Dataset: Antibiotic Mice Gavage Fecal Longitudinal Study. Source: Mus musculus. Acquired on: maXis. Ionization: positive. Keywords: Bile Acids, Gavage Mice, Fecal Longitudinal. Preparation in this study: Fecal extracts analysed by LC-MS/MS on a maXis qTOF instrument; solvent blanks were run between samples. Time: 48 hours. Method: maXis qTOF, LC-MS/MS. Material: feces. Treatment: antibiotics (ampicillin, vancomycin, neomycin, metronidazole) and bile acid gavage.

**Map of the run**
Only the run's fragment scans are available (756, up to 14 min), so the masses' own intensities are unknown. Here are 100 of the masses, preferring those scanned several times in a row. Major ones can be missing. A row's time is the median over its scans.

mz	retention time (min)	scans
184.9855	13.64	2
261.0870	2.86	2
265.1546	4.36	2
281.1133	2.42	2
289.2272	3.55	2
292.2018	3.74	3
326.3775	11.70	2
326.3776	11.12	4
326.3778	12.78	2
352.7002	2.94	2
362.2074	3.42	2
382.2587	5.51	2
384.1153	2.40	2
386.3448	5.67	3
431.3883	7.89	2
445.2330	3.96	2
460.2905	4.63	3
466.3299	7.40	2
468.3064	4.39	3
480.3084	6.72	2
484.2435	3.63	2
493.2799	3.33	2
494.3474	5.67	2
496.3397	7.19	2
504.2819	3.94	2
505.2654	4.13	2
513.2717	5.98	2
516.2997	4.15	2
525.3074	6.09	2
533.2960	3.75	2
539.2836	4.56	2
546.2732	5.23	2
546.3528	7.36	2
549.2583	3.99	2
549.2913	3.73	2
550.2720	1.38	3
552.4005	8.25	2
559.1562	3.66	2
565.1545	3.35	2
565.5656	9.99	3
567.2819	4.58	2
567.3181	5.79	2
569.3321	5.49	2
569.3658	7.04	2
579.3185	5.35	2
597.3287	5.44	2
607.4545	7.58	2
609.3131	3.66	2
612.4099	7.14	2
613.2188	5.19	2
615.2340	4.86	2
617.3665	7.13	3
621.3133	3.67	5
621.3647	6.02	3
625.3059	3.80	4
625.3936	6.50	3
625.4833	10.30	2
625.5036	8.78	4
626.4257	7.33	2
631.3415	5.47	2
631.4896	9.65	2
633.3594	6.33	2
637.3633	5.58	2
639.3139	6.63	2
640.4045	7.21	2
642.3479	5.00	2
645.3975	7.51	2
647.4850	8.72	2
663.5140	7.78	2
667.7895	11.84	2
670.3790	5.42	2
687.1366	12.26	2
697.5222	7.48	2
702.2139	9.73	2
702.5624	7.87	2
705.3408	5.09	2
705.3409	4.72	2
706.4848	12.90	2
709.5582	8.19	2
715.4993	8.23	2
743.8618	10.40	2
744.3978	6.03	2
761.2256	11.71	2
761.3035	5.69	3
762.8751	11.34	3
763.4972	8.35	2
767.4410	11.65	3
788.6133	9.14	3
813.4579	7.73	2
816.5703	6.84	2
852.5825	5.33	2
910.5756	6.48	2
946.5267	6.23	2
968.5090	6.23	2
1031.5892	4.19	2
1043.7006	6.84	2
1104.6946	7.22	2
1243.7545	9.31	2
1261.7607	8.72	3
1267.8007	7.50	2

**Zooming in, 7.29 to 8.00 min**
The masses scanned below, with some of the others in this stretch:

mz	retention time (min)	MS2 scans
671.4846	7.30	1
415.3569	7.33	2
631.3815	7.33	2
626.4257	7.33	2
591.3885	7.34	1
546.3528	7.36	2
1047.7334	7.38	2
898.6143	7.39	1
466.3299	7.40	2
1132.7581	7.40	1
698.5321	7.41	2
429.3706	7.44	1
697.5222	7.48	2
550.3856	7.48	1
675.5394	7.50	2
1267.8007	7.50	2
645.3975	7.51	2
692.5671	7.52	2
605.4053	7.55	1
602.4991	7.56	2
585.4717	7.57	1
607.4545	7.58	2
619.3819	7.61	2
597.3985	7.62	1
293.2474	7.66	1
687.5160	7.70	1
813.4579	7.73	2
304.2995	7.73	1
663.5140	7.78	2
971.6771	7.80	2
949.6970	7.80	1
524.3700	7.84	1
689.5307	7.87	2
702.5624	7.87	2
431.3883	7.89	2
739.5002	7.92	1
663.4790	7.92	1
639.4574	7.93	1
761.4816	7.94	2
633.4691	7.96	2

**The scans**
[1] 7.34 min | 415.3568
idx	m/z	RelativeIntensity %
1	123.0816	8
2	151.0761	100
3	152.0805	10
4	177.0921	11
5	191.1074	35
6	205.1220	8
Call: Tentative formulas, best first: C28H47O2+ 0.85. If C28H47O2+: fragments: 205.1220 C13H17O2+, 191.1074 C12H15O2+, 151.0761 C9H11O2+.

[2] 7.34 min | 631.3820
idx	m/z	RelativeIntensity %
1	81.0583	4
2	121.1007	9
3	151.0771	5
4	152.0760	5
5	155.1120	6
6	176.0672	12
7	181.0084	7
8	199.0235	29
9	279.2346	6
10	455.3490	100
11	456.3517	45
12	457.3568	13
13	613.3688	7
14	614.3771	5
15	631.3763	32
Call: Likely formula C34H56O9 ([M+Na]+, ion C34H56NaO9+).
Annotated peaks:
121.1007 C9H13+
199.0235 C8H7O6+
455.3490 C28H48NaO3+
613.3688 C34H54NaO8+ (H2O lost)
631.3763 C34H56NaO9+ precursor

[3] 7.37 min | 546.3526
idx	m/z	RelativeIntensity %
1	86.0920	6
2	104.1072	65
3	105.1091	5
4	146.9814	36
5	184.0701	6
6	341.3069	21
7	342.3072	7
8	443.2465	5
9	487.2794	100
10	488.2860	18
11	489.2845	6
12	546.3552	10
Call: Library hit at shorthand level: LPC 18:0 | C26H54NO7P | [M+Na]+. (lysophosphatidylcholine).
Annotated peaks:
104.1072 C5H14NO+
146.9814 C2H5NaO4P+
487.2794 C23H45NaO7P+ (C3H9N lost)
546.3552 C26H54NNaO7P+ precursor

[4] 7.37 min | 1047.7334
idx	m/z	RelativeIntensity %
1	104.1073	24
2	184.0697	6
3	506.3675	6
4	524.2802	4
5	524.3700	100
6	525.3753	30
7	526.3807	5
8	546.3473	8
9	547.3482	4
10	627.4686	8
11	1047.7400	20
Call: Appears at about the same time as scan 3, and together they fit one molecule, C26H54NO7P, as [M+Na]+ there and [2M+H]+ here. That would make the ion C52H109N2O14P2+.

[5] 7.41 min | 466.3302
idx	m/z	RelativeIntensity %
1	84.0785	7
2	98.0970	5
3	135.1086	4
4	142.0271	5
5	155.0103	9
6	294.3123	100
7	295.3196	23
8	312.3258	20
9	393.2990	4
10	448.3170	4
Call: Composition C23H49NO6P+; not identified further. This scan alone may not settle the call.

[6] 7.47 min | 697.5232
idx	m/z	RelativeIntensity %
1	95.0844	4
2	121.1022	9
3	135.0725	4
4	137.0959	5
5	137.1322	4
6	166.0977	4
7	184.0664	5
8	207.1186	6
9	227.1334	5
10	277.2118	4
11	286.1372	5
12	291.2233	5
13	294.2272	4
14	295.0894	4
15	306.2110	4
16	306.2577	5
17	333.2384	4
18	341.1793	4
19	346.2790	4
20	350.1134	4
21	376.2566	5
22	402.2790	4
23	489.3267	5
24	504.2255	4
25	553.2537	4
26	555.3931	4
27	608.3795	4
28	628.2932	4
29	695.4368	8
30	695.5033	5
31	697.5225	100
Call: Best ion formula, uncertain: C37H75N2NaO6P+. Another ion of the same compound would help confirm this.

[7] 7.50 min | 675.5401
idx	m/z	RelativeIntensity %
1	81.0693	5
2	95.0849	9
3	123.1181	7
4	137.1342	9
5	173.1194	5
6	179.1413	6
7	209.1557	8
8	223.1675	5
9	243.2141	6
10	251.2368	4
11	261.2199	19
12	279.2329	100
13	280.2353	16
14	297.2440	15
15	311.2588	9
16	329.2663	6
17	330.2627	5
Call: Tentatively the lipid PE-Cer 35:1;O2 (C37H75N2O6P, [M+H]+). This scan alone may not settle the call.
Annotated peaks:
81.0693 C6H9+
95.0849 C7H11+
251.2368 C17H31O+
261.2199 C18H29O+
279.2329 C18H31O2+
311.2588 C19H35O3+

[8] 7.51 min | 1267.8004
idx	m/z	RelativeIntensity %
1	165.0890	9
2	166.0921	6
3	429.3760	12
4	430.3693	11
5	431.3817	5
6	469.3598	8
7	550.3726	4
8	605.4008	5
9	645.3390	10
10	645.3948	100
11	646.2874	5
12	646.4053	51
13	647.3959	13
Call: Best ion formula, uncertain: C70H116NaO18+. Some main peaks are unassigned, so the spectrum may be mixed.

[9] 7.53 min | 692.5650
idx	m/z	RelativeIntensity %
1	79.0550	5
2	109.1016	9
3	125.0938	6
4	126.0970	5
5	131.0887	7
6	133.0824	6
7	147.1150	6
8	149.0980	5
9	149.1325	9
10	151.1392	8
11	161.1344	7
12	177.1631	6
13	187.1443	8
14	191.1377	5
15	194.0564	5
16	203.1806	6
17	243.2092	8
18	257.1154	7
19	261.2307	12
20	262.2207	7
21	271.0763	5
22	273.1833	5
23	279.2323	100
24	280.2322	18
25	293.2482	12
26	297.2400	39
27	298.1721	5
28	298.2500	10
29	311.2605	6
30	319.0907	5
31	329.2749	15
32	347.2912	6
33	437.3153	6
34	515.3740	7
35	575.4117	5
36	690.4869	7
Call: Comes out with scan 7, and together they fit one molecule, C37H75N2O6P, as [M+H]+ there and [M+NH4]+ here. Going by this scan only: Small ions: 149.1325 C11H17+, 109.1016 C8H13+, 79.0550 C6H7+.

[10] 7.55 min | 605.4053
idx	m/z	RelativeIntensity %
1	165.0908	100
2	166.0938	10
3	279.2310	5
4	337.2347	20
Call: Likely formula C35H56O8 ([M+H]+, ion C35H57O8+). Class: Prenol lipids.
Annotated peaks:
165.0908 C10H13O2+
279.2310 C18H31O2+

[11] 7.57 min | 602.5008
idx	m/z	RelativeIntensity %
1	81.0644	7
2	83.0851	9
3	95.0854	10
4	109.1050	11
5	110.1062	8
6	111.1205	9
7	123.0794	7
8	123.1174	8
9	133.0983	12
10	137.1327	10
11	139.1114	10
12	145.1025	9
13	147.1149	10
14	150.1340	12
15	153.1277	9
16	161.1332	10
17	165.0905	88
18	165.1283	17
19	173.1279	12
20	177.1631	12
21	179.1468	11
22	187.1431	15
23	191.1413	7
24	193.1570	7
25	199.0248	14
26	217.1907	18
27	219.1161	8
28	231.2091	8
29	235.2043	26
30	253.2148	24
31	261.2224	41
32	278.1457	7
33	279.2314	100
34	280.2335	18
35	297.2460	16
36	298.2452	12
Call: Small ions: 161.1332 C12H17+, 153.1277 C10H17O+, 137.1327 C10H17+, 123.1174 C9H15+, 95.0854 C7H11+, 83.0851 C6H11+.

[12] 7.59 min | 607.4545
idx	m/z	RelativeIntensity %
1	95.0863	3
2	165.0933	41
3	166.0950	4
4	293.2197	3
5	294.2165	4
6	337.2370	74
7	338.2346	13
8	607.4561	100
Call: Best ion formula, uncertain: C34H64NaO7+. This scan alone may not settle the call.
Annotated peaks:
95.0863 C7H11+
337.2370 C20H33O4+
607.4561 C34H64NaO7+ precursor

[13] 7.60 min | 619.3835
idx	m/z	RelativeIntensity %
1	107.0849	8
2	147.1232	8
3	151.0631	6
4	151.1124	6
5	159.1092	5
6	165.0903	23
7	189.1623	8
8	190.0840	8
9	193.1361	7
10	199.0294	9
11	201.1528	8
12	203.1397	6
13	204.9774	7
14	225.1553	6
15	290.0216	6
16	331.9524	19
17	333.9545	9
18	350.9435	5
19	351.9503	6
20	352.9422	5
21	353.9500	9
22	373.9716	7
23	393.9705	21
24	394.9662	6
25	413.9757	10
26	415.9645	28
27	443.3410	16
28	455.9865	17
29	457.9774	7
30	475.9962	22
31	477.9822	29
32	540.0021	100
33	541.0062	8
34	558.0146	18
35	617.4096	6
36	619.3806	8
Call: Best ion formula, uncertain: C35H55O9+. This scan alone may not settle the call. Some main peaks are unassigned, so the spectrum may be mixed.

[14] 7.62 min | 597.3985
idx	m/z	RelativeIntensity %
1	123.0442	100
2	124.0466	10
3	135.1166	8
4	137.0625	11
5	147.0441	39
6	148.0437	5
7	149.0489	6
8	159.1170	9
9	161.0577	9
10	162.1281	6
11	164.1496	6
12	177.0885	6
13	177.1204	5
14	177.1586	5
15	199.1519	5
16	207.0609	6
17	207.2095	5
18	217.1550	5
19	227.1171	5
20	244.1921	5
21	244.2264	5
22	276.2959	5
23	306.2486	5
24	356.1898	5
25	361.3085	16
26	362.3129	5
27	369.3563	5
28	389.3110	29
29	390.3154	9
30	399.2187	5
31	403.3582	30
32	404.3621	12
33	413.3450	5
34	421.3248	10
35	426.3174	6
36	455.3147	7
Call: Small ions: 162.1281 C11H16N+, 159.1170 C12H15+, 135.1166 C10H15+, 123.0442 C7H7O2+.

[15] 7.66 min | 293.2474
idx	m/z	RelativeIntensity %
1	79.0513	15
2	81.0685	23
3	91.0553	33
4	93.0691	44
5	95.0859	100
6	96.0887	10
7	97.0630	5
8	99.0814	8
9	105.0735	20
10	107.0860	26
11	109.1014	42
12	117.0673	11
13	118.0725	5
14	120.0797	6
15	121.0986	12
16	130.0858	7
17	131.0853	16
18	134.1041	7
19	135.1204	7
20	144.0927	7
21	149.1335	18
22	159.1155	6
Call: Best ion formula, uncertain: C19H33O2+. The call may need more than this one scan.
Annotated peaks:
93.0691 C7H9+
95.0859 C7H11+
99.0814 C6H11O+
107.0860 C8H11+
109.1014 C8H13+
131.0853 C10H11+

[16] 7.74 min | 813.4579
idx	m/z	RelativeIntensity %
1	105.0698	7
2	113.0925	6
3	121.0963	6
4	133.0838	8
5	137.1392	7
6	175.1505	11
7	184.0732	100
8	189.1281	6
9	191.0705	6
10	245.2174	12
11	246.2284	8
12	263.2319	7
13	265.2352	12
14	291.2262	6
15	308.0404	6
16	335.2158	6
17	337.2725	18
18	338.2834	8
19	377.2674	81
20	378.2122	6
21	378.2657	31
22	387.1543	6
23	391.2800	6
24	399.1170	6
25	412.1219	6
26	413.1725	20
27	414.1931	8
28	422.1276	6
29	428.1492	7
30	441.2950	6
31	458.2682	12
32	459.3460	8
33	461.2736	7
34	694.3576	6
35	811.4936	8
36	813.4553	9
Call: Small ions: 121.0963 C4H13N2O2+, 105.0698 C8H9+.

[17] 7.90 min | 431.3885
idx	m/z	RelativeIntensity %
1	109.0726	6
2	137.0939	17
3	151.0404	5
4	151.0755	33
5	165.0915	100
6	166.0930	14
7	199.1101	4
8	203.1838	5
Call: Likely alpha-Tocopherol, Cc1c(C)c2c(c(C)c1O)CCC(C)(CCCC(C)CCCC(C)CCCC(C)C)O2 or a close isomer (C29H50O2, [M+H]+). Class: Prenol lipids. This scan alone may not settle the call.
Ranked candidates for C29H50O2 [M+H]+:
alpha-Tocopherol, Cc1c(C)c2c(c(C)c1O)CCC(C)(CCCC(C)CCCC(C)CCCC(C)C)O2: 19%
none of these: 81%
Annotated peaks:
151.0755 C9H11O2+
165.0915 C10H13O2+

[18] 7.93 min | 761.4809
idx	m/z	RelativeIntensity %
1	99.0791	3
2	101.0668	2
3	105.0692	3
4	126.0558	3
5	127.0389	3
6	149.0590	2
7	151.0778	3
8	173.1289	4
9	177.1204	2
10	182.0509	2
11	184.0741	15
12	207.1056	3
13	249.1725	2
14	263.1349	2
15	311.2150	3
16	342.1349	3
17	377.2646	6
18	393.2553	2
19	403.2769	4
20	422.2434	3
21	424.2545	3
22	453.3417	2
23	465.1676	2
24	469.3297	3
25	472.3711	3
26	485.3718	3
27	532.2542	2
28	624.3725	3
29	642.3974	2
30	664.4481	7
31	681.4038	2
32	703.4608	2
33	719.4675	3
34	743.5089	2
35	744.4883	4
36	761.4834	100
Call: Mass differences fit C2H2O to 719.4675. Small ions: 127.0389 C6H7O3+, 105.0692 C8H9+.

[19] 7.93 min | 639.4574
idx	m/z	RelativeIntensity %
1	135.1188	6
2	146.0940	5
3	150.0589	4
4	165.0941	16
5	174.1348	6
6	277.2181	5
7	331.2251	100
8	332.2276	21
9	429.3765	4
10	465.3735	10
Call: Best ion formula, uncertain: C38H64NaO6+.
Annotated peaks:
465.3735 C32H49O2+

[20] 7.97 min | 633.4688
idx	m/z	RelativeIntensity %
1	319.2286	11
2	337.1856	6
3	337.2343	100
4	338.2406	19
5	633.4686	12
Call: Best ion formula, uncertain: C36H66NaO7+. This scan alone may not settle the call.
Annotated peaks:
337.2343 C18H34NaO4+
633.4686 C36H66NaO7+ precursor

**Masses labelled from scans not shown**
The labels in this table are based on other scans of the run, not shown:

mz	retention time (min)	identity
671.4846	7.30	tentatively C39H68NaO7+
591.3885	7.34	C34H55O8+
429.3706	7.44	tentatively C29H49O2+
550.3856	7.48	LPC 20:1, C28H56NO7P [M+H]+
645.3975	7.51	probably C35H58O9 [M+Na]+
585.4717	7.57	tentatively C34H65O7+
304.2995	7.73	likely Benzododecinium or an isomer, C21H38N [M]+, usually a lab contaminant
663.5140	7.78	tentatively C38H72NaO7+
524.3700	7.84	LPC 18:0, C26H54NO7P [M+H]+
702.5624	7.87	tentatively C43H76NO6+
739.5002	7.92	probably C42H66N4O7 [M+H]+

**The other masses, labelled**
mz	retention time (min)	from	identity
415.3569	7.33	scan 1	unknown
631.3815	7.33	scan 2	probably C34H56O9 [M+Na]+
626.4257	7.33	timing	probably [M+NH4]+ of the molecule that gives 631.3815 (C34H56O9)
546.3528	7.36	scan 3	putatively LPC 18:0, C26H54NO7P [M+Na]+
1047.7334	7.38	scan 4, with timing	probably [2M+H]+ of the molecule that gives 546.3528 (putatively LPC 18:0)
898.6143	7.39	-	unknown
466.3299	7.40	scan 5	probably C23H49NO6P+
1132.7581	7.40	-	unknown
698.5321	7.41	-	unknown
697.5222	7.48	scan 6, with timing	probably [M+Na]+ of the molecule that gives 675.5394 (tentatively PE-Cer 35:1;O2)
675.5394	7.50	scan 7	tentatively PE-Cer 35:1;O2, C37H75N2O6P [M+H]+
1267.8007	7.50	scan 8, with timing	probably [2M+Na]+ of the molecule that gives 645.3975 (C35H58O9)
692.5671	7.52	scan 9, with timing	probably [M+NH4]+ of the molecule that gives 675.5394 (tentatively PE-Cer 35:1;O2)
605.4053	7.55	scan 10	probably C35H56O8 [M+H]+
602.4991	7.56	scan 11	unknown
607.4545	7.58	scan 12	tentatively C34H64NaO7+
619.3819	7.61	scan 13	tentatively C35H55O9+ (the spectrum may be mixed)
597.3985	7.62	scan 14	unknown
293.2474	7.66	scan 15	tentatively C19H33O2+
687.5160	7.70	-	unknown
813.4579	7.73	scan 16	unknown
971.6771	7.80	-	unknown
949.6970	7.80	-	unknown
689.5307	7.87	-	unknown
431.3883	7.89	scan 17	likely alpha-Tocopherol or an isomer, C29H50O2 [M+H]+
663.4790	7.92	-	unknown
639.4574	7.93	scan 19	tentatively C38H64NaO6+
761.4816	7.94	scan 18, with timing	probably [M+Na]+ of the molecule that gives 739.5002 (C42H66N4O7)
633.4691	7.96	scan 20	tentatively C36H66NaO7+

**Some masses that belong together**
- At 7.33 min, 2 masses probably come from one molecule, C34H56O9: 631.3815 [M+Na]+ and 626.4257 [M+NH4]+.
- At 7.36 min, 2 masses probably come from one molecule, putatively LPC 18:0 (C26H54NO7P): 546.3528 [M+Na]+ and 1047.7334 [2M+H]+.
- At 7.50 min, 3 masses probably come from one molecule, tentatively PE-Cer 35:1;O2 (C37H75N2O6P): 675.5394 [M+H]+, 697.5222 [M+Na]+ and 692.5671 [M+NH4]+.
- At 7.51 min, 2 masses probably come from one molecule, C35H58O9: 645.3975 [M+Na]+ and 1267.8007 [2M+Na]+.
- At 7.92 min, 2 masses probably come from one molecule, C42H66N4O7: 739.5002 [M+H]+ and 761.4816 [M+Na]+.